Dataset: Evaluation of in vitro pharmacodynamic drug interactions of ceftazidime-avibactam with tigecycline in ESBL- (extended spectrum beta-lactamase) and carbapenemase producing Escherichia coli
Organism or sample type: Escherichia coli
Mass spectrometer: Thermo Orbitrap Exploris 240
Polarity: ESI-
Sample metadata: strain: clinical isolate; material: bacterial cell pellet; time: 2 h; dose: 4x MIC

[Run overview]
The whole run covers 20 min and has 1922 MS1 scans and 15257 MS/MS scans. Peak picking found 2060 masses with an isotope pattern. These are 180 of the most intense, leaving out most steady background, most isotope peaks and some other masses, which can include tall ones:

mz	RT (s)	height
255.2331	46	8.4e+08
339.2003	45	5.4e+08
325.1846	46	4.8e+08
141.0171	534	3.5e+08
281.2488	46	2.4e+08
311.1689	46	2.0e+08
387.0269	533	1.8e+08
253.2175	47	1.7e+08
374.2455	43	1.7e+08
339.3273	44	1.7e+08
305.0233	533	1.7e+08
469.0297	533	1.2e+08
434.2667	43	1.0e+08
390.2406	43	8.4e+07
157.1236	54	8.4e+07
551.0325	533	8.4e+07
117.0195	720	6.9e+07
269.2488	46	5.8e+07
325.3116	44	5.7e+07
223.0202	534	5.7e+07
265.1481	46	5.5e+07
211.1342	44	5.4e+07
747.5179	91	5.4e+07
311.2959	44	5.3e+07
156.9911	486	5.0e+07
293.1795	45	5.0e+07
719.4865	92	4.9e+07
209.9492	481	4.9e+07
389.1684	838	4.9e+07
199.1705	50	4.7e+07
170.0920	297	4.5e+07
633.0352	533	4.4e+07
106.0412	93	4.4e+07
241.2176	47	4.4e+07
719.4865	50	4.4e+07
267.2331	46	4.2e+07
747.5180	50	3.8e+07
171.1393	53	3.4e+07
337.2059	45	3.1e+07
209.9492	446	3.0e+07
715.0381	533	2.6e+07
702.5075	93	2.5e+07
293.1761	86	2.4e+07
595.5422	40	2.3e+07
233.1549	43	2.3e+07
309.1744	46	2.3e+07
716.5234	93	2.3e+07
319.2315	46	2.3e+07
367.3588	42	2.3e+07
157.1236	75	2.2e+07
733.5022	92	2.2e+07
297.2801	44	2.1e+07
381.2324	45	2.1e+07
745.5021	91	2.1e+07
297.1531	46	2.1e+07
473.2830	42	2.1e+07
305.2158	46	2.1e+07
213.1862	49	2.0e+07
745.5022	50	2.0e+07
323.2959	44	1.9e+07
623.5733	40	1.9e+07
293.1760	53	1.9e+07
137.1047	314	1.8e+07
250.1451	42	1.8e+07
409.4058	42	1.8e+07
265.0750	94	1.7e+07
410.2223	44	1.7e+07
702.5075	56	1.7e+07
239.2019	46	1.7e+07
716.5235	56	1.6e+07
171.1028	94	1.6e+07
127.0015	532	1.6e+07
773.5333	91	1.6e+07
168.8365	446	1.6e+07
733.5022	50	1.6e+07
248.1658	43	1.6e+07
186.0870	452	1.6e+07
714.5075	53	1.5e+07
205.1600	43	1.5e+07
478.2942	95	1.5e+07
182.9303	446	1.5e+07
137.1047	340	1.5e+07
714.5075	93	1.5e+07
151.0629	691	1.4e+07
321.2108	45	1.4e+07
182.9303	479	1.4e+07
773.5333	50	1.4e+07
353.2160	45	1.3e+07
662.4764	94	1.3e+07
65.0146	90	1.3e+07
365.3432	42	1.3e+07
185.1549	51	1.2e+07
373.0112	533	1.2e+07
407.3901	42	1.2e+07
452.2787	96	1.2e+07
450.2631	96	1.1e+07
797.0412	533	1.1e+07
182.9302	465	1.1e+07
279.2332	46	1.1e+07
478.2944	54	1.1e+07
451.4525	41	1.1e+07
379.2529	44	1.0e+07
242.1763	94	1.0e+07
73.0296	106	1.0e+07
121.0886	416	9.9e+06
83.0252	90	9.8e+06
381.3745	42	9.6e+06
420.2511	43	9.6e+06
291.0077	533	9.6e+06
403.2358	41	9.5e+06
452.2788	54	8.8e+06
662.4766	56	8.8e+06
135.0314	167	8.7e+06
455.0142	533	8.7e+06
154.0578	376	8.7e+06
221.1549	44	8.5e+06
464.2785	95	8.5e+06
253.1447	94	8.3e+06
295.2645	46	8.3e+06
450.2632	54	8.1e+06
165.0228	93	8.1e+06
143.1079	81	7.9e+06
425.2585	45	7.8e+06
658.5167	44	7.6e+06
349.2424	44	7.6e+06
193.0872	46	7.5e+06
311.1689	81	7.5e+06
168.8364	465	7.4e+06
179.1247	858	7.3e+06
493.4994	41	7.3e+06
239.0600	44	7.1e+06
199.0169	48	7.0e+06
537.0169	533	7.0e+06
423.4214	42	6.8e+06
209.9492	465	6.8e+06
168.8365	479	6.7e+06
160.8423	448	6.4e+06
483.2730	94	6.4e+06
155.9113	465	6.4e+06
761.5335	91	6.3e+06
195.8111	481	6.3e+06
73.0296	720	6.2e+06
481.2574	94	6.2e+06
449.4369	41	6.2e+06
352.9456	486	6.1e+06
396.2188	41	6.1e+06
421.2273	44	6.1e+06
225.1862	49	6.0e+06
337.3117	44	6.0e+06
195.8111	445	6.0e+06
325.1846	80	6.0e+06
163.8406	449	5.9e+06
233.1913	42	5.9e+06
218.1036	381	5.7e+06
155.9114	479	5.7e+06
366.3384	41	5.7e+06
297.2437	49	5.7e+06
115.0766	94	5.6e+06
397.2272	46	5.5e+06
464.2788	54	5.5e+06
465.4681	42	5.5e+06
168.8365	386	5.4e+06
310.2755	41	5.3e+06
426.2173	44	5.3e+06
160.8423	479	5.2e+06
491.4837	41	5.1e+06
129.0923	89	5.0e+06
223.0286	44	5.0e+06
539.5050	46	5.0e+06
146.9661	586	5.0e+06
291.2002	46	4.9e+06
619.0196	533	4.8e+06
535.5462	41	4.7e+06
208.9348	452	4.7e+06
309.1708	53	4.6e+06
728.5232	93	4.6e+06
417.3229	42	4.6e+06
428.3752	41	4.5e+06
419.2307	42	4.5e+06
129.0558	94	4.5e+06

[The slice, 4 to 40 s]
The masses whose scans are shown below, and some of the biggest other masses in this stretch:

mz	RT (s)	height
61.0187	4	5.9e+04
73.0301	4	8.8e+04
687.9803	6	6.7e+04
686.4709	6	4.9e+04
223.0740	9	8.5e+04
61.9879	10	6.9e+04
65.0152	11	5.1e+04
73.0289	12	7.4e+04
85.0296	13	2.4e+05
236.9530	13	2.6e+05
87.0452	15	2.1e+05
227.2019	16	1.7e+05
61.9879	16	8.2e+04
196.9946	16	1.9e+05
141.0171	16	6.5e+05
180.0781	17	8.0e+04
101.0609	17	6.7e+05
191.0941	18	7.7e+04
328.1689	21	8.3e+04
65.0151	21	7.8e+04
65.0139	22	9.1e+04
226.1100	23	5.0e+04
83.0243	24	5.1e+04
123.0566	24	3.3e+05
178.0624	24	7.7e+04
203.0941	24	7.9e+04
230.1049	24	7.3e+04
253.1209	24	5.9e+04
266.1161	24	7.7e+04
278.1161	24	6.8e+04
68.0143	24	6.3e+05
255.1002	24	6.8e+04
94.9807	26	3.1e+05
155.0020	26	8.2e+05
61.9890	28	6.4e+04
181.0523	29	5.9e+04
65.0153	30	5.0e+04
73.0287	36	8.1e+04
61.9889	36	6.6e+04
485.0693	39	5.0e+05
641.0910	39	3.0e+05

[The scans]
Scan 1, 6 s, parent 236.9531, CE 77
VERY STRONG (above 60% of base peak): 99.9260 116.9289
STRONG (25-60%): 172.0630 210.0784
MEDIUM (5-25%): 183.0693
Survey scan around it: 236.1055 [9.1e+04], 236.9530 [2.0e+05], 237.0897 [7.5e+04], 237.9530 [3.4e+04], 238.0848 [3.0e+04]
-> Reads as inorganic or metal-containing ion. Confidence 0.80.

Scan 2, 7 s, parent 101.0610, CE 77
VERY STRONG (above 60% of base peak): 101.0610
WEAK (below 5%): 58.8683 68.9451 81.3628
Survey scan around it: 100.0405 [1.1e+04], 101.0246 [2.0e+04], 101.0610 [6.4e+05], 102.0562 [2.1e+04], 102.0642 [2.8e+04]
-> Ion formula C5H9O2-; adduct and structure open. A better scan would help confirm this.

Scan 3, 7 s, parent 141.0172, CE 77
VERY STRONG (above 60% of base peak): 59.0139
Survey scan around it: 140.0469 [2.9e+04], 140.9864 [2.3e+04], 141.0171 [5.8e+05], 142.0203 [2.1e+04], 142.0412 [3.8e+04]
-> Best ion formula, uncertain: C4H6NaO4-. Another ion of the same compound would help confirm this. Confidence 0.83.
Peaks: m/z 59.0139 C2H3O2- (loss of C2H3NaO2)

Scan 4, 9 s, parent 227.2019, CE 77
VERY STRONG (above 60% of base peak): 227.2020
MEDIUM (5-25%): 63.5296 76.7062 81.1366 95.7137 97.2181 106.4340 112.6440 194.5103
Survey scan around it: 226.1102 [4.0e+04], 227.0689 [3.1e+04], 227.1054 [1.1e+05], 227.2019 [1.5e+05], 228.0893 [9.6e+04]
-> Ion formula C14H27O2-; adduct and structure open. A better scan would help confirm this. Much of the strong signal is not assigned to this ion. The spectrum may be mixed.

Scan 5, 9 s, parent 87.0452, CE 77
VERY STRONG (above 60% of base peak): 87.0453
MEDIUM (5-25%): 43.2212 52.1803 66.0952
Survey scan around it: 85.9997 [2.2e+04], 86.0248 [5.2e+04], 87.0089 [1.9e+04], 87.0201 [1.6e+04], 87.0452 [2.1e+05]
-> Best ion formula, uncertain: C4H7O2-. A better scan would help confirm this.

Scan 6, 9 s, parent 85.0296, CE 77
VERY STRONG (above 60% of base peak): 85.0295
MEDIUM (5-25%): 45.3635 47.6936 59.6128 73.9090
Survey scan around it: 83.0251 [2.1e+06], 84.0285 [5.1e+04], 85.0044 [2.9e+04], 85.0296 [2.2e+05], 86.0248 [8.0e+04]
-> Ion formula C4H5O2-; adduct and structure open. A better scan would help confirm this.

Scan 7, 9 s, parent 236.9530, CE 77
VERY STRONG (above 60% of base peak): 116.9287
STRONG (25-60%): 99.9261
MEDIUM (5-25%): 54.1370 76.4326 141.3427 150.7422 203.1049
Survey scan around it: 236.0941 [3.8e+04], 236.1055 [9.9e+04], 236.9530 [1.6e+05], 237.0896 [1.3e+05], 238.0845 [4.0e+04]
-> Reads as inorganic or metal-containing ion. A better scan would help confirm this. Confidence 0.78. The spectrum may be mixed.

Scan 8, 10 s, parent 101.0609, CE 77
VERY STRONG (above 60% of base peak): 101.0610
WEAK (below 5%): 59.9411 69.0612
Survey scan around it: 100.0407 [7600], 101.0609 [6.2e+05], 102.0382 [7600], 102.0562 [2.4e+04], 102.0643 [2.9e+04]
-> Ion formula C5H9O2-; adduct and structure open. A better scan would help confirm this.

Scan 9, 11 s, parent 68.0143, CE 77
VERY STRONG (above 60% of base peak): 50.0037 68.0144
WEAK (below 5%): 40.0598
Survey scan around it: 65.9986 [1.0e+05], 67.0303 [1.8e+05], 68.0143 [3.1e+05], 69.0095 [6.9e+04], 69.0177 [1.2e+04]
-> Likely formula C3H3NO ([M-H]-, ion C3H2NO-). Confidence 0.91.
Peaks: m/z 68.0144 precursor; m/z 50.0037 C3N- (loss of H2O)

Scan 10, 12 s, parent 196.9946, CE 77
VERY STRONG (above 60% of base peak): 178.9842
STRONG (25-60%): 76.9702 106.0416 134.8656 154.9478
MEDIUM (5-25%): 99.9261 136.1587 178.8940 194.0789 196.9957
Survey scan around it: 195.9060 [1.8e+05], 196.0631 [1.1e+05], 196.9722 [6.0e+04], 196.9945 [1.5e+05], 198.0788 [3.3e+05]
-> Reads as inorganic or metal-containing ion. Confidence 0.80. The spectrum may be mixed.

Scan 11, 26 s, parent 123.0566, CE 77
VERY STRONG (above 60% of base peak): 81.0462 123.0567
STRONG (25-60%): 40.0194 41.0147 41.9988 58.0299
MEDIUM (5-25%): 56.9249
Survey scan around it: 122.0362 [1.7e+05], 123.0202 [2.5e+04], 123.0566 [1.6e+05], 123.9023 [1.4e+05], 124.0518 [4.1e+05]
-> Likely formula C6H8N2O ([M-H]-, ion C6H7N2O-). Confidence 0.96.
Peaks: m/z 123.0567 precursor; m/z 81.0462 C4H5N2- (loss of C2H2O); m/z 58.0299 C2H4NO- (loss of C4H3N); m/z 41.9988 CNO- (loss of C5H7N); m/z 40.0194 C2H2N- (loss of C4H5NO)
Chance of each structure for C6H8N2O [M-H]-: 0.16 2-methyl-4-methylidene-1H-pyrimidin-6-one, C=C1CC(=O)NC(C)=N1; 0.16 N-[(E)-1-cyanoprop-1-en-2-yl]acetamide, CC(=O)NC(C)=CC#N; 0.16 N-(2H-pyrrol-5-yl)acetamide, CC(=O)NC1=NCC=C1; 0.52 other

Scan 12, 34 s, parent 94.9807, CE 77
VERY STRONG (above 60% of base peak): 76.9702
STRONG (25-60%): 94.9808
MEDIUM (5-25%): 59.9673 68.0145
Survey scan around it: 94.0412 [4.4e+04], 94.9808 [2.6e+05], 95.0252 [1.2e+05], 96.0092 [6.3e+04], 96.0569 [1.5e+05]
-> Likely formula CH4O3S ([M-H]-, ion CH3O3S-). A better scan would help confirm this. Confidence 0.73.
Peaks: m/z 94.9808 precursor; m/z 76.9702 CHO2S- (loss of H2O)
Chance of each structure for CH4O3S [M-H]-: 0.29 Methanesulfonic acid, CS(=O)(=O)O; 0.05 C=S(=O)(O)O; 0.03 hydroxymethanesulfinic acid, O=S(O)CO; 0.63 other

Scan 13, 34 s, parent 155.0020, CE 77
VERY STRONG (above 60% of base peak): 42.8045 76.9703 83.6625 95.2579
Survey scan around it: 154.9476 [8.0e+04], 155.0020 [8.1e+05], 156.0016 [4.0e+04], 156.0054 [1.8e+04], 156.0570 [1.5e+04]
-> Best ion formula, uncertain: C3H7O5S-. A better scan would help confirm this.

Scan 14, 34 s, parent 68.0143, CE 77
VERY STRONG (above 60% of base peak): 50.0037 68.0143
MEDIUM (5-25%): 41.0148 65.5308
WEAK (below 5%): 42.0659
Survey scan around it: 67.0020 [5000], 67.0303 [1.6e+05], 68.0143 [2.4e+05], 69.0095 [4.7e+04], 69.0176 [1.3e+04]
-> Likely formula C3H3NO ([M-H]-, ion C3H2NO-). Confidence 0.90.
Peaks: m/z 68.0143 precursor; m/z 50.0037 C3N- (loss of H2O)
Chance of each structure for C3H3NO [M-H]-: 0.14 2-aminocycloprop-2-en-1-one, Nc1cc1=O; 0.07 Propiolamide, C#CC(N)=O; 0.04 2-hydroxyprop-2-enenitrile, C=C(O)C#N; 0.75 other

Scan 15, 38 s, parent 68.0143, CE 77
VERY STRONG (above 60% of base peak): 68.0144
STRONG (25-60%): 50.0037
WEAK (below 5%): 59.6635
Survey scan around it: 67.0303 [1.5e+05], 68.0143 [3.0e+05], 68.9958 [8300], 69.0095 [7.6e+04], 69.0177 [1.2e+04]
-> Likely formula C3H3NO ([M-H]-, ion C3H2NO-). A better scan would help confirm this. Confidence 0.85.
Peaks: m/z 68.0144 precursor; m/z 50.0037 C3N- (loss of H2O)

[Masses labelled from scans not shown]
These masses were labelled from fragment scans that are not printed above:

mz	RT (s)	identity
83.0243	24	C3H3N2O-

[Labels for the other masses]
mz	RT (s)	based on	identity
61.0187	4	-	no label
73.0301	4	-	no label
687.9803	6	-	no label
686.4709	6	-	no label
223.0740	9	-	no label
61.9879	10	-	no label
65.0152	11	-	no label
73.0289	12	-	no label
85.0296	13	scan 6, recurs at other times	probably C4H5O2- (perhaps background, or a peak's tail)
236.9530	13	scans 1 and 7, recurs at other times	probably an inorganic or metal-containing ion (perhaps background, or a peak's tail)
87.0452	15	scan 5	tentatively C4H7O2-
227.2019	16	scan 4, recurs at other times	probably C14H27O2- (the spectrum may be mixed) (perhaps background, or a peak's tail)
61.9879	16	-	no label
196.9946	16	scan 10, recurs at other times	probably an inorganic or metal-containing ion (perhaps background, or a peak's tail)
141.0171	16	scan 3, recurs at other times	tentatively C4H6NaO4- (perhaps background, or a peak's tail)
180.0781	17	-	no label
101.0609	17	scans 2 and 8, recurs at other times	probably C5H9O2- (perhaps background, or a peak's tail)
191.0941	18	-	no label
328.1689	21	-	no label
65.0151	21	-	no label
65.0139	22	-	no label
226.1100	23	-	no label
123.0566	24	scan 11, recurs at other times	probably C6H8N2O [M-H]- (perhaps background, or a peak's tail)
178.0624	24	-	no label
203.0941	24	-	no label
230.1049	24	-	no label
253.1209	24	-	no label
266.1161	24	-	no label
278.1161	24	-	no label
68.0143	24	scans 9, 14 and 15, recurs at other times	probably C3H3NO [M-H]- (perhaps background, or a peak's tail)
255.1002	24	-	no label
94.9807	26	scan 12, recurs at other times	probably CH4O3S [M-H]- (perhaps background, or a peak's tail)
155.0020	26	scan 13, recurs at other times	tentatively C3H7O5S- (perhaps background, or a peak's tail)
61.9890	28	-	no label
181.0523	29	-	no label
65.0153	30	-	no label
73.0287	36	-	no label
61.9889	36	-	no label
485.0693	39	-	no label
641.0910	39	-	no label